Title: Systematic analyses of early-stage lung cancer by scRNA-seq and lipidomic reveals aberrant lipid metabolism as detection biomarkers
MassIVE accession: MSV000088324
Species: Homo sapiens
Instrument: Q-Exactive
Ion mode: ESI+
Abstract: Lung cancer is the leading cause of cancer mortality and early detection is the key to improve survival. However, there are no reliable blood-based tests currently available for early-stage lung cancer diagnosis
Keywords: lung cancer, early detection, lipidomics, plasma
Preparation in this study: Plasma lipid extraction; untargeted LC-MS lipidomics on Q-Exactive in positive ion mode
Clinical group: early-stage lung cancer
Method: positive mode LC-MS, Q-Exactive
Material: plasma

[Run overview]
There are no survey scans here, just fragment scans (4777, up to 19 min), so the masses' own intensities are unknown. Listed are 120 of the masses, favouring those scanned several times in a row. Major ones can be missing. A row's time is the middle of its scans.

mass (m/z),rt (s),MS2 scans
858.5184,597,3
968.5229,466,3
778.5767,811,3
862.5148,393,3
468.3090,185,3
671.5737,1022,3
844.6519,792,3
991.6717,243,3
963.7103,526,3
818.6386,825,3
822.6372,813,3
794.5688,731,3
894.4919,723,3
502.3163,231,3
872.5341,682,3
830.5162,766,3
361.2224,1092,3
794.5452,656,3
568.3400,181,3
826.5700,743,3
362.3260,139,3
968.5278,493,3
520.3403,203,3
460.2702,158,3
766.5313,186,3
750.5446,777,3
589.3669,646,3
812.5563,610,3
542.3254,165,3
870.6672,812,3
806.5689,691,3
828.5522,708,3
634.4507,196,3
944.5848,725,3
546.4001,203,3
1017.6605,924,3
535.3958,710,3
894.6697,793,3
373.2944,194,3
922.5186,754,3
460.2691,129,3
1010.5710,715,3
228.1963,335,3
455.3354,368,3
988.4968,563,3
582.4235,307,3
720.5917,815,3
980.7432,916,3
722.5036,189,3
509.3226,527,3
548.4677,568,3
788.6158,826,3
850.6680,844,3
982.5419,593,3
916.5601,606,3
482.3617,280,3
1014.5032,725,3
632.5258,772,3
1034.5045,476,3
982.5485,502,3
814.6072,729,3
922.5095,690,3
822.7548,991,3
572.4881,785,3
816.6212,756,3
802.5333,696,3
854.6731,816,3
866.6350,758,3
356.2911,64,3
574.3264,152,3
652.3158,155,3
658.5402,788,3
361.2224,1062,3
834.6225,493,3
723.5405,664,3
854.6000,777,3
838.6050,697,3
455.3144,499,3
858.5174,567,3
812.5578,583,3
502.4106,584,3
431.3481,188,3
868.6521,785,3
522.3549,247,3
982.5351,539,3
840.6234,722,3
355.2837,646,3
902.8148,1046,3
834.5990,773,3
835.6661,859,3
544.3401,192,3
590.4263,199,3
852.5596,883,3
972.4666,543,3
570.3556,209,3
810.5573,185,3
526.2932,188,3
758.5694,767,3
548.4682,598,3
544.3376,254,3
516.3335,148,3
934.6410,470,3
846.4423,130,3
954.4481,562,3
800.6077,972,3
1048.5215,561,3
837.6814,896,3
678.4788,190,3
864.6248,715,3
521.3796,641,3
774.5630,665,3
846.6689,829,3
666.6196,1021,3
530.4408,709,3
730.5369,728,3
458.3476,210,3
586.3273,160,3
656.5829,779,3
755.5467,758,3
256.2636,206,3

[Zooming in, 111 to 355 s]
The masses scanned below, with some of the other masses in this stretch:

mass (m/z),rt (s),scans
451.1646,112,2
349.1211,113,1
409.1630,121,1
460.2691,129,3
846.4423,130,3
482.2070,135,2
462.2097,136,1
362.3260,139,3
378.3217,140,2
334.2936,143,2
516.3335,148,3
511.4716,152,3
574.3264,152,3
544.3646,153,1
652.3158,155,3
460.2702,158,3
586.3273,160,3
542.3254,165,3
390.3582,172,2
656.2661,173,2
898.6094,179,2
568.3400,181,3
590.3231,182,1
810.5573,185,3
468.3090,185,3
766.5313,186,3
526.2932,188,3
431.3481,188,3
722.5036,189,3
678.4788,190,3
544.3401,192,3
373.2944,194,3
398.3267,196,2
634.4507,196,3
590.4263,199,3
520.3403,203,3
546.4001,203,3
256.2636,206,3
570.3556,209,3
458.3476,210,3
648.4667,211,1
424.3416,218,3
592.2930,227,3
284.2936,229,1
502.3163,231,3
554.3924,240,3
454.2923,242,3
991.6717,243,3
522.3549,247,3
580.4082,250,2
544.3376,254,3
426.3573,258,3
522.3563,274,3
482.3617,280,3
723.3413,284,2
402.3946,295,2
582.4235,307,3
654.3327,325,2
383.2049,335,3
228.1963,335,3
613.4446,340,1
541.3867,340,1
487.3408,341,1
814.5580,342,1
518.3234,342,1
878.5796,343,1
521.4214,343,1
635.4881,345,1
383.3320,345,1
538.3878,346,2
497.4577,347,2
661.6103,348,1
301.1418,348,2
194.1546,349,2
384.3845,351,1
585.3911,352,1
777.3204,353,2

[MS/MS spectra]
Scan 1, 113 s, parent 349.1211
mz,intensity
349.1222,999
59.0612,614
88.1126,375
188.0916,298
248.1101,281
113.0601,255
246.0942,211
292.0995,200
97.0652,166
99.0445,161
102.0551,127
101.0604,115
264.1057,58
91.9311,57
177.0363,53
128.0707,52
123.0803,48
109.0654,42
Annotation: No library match. Candidate ion formulas, none certain: C17H21N2O4S+, score 0.48. Fragments with one fitting formula: 102.0551 C4H8NO2+, 88.1126 C5H14N+, 59.0612 C2H7N2+.

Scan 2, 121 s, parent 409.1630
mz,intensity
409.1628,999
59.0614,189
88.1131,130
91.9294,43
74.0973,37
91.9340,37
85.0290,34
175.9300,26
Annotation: Ion formula C22H26NaO6+; adduct and structure open. This ion alone may not settle the call.

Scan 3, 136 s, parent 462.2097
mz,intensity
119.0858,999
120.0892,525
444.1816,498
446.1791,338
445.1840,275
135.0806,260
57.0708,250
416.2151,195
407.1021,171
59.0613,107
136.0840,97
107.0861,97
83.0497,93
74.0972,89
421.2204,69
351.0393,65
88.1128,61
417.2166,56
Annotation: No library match. Formula: undetermined. Mass differences fit NH3 to 445.1840. Fragments with one fitting formula: 119.0858 C9H11+, 107.0861 C8H11+, 88.1128 C5H14N+, 74.0972 C4H12N+, 59.0613 C2H7N2+, 57.0708 C4H9+.

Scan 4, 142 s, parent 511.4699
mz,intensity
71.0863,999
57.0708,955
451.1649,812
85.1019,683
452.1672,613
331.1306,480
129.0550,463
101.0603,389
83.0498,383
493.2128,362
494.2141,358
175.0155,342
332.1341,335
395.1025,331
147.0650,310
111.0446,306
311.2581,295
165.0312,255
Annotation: Tentative composition C32H63O4+. Some main peaks are unassigned, so the spectrum may be mixed.

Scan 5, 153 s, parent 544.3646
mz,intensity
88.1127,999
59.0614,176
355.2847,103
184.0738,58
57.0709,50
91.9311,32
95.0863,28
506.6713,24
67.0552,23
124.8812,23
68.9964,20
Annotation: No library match. Formula: undetermined. Fragments with one fitting formula: 88.1127 C5H14N+, 59.0614 C2H7N2+.

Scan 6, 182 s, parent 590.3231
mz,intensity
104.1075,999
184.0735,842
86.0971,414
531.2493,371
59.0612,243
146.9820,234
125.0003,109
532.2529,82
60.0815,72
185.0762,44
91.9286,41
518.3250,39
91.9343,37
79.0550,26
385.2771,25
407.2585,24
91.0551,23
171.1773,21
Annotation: Tentatively the lipid LPC 22:6 (C30H50NO7P, [M+Na]+).
Annotated peaks: 60.0815 C3H10N+; 86.0971 C5H12N+; 104.1075 C5H14NO+; 146.9820 C2H5NaO4P+; 531.2493 C27H41NaO7P+

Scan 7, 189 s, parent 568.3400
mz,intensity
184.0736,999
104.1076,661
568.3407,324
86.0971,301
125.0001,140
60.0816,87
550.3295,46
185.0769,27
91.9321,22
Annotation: Elutes with scan 6, and together they fit one molecule, C30H50NO7P, as [M+Na]+ there and [M+H]+ here. LPC 22:6, C30H50NO7P, [M+H]+; lysophosphatidylcholine by its class-specific fragments.
Annotated peaks: 60.0816 C3H10N+; 86.0971 C5H12N+; 104.1076 C5H14NO+; 125.0001 C2H6O4P+; 184.0736 C5H15NO4P+; 550.3295 C30H49NO6P+; 568.3407 C30H51NO7P+ (precursor)

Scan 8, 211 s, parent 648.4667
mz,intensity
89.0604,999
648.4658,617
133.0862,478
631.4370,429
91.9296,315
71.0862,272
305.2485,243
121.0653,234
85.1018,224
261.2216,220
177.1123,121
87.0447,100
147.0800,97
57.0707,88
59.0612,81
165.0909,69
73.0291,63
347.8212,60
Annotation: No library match. Formula: undetermined. Fragments with one fitting formula: 89.0604 C4H9O2+, 87.0447 C4H7O2+, 85.1018 C6H13+, 73.0291 C3H5O2+, 71.0862 C5H11+, 59.0612 C2H7N2+, 57.0707 C4H9+. Possible markers: 89.0604 (polyethylene glycol unit).

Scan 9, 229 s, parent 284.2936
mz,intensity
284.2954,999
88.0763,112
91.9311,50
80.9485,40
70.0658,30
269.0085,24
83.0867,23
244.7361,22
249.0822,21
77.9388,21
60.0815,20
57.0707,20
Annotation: C18H38NO+; most likely C18H37NO as [M+H]+. No structure assigned.
Annotated peaks: 57.0707 C4H9+; 60.0815 C3H10N+; 70.0658 C4H8N+; 83.0867 C6H11+; 88.0763 C4H10NO+; 284.2954 C18H38NO+ (precursor)

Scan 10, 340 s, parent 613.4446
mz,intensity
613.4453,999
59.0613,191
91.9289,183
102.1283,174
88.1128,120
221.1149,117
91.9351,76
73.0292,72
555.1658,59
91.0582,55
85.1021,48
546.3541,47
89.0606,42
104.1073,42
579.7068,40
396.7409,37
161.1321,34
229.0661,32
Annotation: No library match. Formula: undetermined. Fragments with one fitting formula: 104.1073 C5H14NO+, 102.1283 C6H16N+, 89.0606 C4H9O2+, 88.1128 C5H14N+, 85.1021 C6H13+, 73.0292 C3H5O2+, 59.0613 C2H7N2+. Possible markers: 104.1073 (choline), 89.0606 (polyethylene glycol unit).

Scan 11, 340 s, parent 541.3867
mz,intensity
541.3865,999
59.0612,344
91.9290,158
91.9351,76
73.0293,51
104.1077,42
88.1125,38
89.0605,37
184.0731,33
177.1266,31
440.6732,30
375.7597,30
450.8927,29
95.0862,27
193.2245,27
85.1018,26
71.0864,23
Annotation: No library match. Formula: undetermined. Fragments with one fitting formula: 104.1077 C5H14NO+, 95.0862 C7H11+, 89.0605 C4H9O2+, 88.1125 C5H14N+, 85.1018 C6H13+, 73.0293 C3H5O2+, 71.0864 C5H11+, 59.0612 C2H7N2+.

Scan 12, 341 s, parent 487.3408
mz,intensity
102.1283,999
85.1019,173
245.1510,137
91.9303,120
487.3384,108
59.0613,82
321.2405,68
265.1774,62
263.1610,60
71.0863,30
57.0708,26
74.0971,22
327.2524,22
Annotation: Tentative composition C25H52KO6+. This ion alone may not settle the call. Some main peaks are unassigned, so the spectrum may be mixed.

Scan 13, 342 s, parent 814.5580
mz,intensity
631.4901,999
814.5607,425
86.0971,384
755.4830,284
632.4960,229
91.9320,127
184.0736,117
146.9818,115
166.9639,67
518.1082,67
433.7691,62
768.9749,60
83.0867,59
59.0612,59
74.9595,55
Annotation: Probably PC 34:1;O2, C42H82NO10P, as [M+Na]+.
Annotated peaks: 83.0867 C6H11+; 86.0971 C5H12N+; 146.9818 C2H5NaO4P+; 755.4830 C39H73NaO10P+; 814.5607 C42H82NNaO10P+ (precursor)

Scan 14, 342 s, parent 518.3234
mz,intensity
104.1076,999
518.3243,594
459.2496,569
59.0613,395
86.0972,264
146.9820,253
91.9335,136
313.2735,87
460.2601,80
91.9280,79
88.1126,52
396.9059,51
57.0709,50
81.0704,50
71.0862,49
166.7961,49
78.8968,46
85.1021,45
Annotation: Tentatively the lipid LPC 16:0 (C24H50NO7P, [M+Na]+). A better scan would help confirm this.
Annotated peaks: 57.0709 C4H9+; 71.0862 C5H11+; 81.0704 C6H9+; 85.1021 C6H13+; 86.0972 C5H12N+; 88.1126 C5H14N+; 104.1076 C5H14NO+; 146.9820 C2H5NaO4P+; 313.2735 C19H37O3+; 459.2496 C21H41NaO7P+; 518.3243 C24H50NNaO7P+ (precursor)

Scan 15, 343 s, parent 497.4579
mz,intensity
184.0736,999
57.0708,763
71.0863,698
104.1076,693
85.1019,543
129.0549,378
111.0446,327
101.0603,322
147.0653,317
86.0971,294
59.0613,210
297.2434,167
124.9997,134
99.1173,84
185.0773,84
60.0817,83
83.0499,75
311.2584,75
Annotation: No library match. Formula: undetermined. Fragments with one fitting formula: 104.1076 C5H14NO+, 99.1173 C7H15+, 86.0971 C5H12N+, 85.1019 C6H13+, 71.0863 C5H11+, 60.0817 C3H10N+, 59.0613 C2H7N2+, 57.0708 C4H9+. Possible markers: 104.1076 (choline).

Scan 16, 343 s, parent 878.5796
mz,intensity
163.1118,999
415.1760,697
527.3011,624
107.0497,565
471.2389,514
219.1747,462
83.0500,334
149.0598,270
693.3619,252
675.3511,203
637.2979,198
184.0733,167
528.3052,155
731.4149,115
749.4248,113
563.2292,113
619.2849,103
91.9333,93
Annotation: C52H80NO10+; most likely C52H76O10 as [M+NH4]+. No structure assigned. Class: Benzene and substituted derivatives.
Annotated peaks: 83.0500 C5H7O+; 107.0497 C7H7O+; 149.0598 C9H9O2+; 163.1118 C11H15O+; 219.1747 C15H23O+; 415.1760 C23H27O7+; 471.2389 C27H35O7+; 527.3011 C31H43O7+; 693.3619 C40H53O10+; 749.4248 C44H61O10+

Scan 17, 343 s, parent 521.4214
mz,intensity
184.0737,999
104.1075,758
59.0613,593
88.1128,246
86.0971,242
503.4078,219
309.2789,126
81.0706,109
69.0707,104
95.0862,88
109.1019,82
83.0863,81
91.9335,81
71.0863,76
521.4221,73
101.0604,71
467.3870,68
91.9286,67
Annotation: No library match. Formula: undetermined. Fragments with one fitting formula: 109.1019 C8H13+, 104.1075 C5H14NO+, 95.0862 C7H11+, 88.1128 C5H14N+, 86.0971 C5H12N+, 83.0863 C6H11+, 81.0706 C6H9+, 71.0863 C5H11+, 69.0707 C5H9+, 59.0613 C2H7N2+. Possible markers: 104.1075 (choline).

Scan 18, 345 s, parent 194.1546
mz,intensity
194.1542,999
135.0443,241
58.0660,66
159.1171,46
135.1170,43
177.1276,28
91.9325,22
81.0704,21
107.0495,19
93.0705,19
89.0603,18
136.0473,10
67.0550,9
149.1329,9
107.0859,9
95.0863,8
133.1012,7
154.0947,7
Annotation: C12H20NO+; most likely C12H19NO as [M+H]+. No structure assigned.

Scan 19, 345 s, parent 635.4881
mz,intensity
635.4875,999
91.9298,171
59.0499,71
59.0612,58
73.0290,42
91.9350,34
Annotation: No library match. Formula: undetermined. Fragments with one fitting formula: 73.0290 C3H5O2+, 59.0612 C2H7N2+, 59.0499 C3H7O+.

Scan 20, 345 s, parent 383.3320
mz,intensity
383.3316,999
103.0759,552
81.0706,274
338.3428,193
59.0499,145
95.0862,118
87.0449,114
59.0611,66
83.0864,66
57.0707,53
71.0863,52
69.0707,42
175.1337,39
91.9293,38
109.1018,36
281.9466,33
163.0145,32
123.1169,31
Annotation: Tentative composition C27H43O+. This spectrum alone may not be enough to confirm it.

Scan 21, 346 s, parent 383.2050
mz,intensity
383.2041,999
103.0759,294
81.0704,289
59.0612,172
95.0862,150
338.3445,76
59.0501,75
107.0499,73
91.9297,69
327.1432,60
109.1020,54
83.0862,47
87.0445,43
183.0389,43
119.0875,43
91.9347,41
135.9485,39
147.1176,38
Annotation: Likely Tributyl citrate, CCCCOC(=O)CC(O)(CC(=O)OCCCC)C(=O)OCCCC (C18H32O7, [M+Na]+). Class: Carboxylic acids and derivatives. This ion alone may not settle the call.
Annotated peaks: 59.0501 C3H7O+; 81.0704 C6H9+; 83.0862 C6H11+; 87.0445 C4H7O2+; 95.0862 C7H11+; 103.0759 C5H11O2+ (*C(=O)OCCCC); 107.0499 C7H7O+; 109.1020 C8H13+; 147.1176 C11H15+; 327.1432 C14H24NaO7+; 383.2041 C18H32NaO7+ (precursor)

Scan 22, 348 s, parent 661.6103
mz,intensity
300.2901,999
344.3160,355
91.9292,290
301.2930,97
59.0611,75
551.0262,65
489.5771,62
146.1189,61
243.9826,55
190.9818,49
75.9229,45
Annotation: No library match. Formula: undetermined. Fragments with one fitting formula: 146.1189 C7H16NO2+, 59.0611 C2H7N2+.

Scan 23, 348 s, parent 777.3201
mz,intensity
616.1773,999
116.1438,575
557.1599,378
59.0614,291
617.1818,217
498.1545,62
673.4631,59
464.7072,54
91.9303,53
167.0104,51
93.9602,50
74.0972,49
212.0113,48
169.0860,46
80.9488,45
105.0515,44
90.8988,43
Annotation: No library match. Formula: undetermined. Fragments with one fitting formula: 116.1438 C7H18N+, 59.0614 C2H7N2+.

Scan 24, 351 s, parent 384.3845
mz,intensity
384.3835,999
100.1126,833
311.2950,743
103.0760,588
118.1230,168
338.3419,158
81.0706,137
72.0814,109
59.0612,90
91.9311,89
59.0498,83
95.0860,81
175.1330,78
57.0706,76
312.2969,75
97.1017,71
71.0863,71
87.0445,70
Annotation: Tentatively Diethylaminoethyl stearate, CCCCCCCCCCCCCCCCCC(=O)OCCN(CC)CC or a related isomer (C24H49NO2, [M+H]+). Class: Fatty Acyls.
Annotated peaks: 57.0706 C4H9+; 59.0498 C3H7O+; 71.0863 C5H11+; 72.0814 C4H10N+; 81.0706 C6H9+; 87.0445 C4H7O2+; 95.0860 C7H11+; 97.1017 C7H13+; 100.1126 C6H14N+; 103.0760 C5H11O2+; 118.1230 C6H16NO+; 311.2950 C20H39O2+; 338.3419 C22H44NO+; 384.3835 C24H50NO2+ (precursor)

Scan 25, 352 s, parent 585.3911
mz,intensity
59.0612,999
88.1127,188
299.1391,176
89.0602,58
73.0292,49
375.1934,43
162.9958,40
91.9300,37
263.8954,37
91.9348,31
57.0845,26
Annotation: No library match. Candidate ion formulas, none certain: C34H53N2O6+, score 0.11. Fragments with one fitting formula: 89.0602 C4H9O2+, 88.1127 C5H14N+, 59.0612 C2H7N2+.

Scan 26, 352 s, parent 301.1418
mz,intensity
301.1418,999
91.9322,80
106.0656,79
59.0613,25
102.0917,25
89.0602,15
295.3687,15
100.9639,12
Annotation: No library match. Formula: undetermined. Fragments with one fitting formula: 106.0656 C7H8N+, 89.0602 C4H9O2+, 59.0613 C2H7N2+. Possible markers: 89.0602 (polyethylene glycol unit).

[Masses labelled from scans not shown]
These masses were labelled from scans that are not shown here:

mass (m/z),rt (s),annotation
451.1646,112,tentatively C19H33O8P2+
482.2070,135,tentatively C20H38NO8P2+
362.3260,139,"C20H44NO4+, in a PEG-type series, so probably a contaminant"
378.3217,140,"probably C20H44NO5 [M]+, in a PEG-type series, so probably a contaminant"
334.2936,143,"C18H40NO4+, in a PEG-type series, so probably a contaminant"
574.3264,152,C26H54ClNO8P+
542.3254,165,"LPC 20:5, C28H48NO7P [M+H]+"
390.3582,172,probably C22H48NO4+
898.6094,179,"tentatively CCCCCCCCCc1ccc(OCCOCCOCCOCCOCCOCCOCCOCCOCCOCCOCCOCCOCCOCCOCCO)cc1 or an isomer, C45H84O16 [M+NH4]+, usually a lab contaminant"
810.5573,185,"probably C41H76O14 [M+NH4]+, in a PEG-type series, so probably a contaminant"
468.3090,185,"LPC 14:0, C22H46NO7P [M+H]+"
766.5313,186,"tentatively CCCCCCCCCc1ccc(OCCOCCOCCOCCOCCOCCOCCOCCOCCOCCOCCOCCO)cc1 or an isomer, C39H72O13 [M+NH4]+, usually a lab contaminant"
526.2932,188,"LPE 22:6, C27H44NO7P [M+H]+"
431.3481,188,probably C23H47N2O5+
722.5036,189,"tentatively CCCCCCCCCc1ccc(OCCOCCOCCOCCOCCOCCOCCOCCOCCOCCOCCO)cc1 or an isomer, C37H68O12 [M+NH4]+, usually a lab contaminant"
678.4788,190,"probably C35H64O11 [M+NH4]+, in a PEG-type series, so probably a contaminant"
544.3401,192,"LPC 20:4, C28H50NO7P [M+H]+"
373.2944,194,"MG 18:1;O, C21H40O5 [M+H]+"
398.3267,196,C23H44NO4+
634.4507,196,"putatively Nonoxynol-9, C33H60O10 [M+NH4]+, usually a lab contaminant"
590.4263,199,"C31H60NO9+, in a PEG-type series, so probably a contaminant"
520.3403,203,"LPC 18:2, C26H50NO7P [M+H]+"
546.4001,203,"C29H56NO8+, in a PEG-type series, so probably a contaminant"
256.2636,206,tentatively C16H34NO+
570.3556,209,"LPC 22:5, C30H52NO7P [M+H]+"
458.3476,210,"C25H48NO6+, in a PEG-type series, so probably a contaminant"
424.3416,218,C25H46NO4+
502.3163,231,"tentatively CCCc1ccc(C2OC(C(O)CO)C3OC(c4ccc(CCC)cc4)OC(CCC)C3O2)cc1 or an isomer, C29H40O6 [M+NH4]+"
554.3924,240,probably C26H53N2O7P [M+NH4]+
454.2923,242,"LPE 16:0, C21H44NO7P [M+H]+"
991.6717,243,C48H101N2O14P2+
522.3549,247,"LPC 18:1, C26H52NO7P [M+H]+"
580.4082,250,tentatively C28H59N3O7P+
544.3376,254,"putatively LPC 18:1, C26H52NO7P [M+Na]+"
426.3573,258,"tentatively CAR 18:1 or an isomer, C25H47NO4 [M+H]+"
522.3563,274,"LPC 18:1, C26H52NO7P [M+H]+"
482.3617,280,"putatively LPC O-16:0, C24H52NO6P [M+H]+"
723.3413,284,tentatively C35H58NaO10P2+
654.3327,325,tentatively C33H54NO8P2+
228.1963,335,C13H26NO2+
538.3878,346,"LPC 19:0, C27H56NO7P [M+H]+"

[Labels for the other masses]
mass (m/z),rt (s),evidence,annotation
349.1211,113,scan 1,unlabelled
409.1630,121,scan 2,probably C22H26NaO6+
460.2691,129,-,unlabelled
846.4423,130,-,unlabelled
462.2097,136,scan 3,unlabelled
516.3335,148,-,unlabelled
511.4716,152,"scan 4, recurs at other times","tentatively C32H63O4+ (the spectrum may be mixed) (perhaps background, or a peak's tail)"
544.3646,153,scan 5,unlabelled
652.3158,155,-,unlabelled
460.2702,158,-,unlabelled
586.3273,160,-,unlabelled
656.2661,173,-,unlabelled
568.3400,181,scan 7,"LPC 22:6, C30H50NO7P [M+H]+"
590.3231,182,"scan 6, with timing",probably [M+Na]+ of the molecule that gives 568.3400 (LPC 22:6)
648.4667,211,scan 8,unlabelled
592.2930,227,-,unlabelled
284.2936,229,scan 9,probably C18H37NO [M+H]+
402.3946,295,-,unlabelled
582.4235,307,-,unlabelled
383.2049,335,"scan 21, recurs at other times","likely Tributyl citrate, C18H32O7 [M+Na]+, usually a lab contaminant (perhaps background, or a peak's tail)"
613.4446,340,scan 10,unlabelled
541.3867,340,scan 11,unlabelled
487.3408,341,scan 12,tentatively C25H52KO6+ (the spectrum may be mixed)
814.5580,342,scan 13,"likely PC 34:1;O2, C42H82NO10P [M+Na]+"
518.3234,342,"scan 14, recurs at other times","tentatively LPC 16:0, C24H50NO7P [M+Na]+ (perhaps background, or a peak's tail)"
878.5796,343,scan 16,probably C52H76O10 [M+NH4]+
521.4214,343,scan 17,unlabelled
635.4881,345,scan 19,unlabelled
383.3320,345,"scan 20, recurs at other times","tentatively C27H43O+ (perhaps background, or a peak's tail)"
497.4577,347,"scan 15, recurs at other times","unlabelled (perhaps background, or a peak's tail)"
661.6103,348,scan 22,unlabelled
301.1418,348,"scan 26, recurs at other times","unlabelled (perhaps background, or a peak's tail)"
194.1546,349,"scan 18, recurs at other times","probably C12H19NO [M+H]+ (perhaps background, or a peak's tail)"
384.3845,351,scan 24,"tentatively Diethylaminoethyl stearate or an isomer, C24H49NO2 [M+H]+, usually a lab contaminant"
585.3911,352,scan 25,unlabelled
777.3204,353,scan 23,unlabelled

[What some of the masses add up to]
- At 181 s, 2 masses probably come from one molecule, LPC 22:6 (C30H50NO7P): 568.3400 [M+H]+ and 590.3231 [M+Na]+.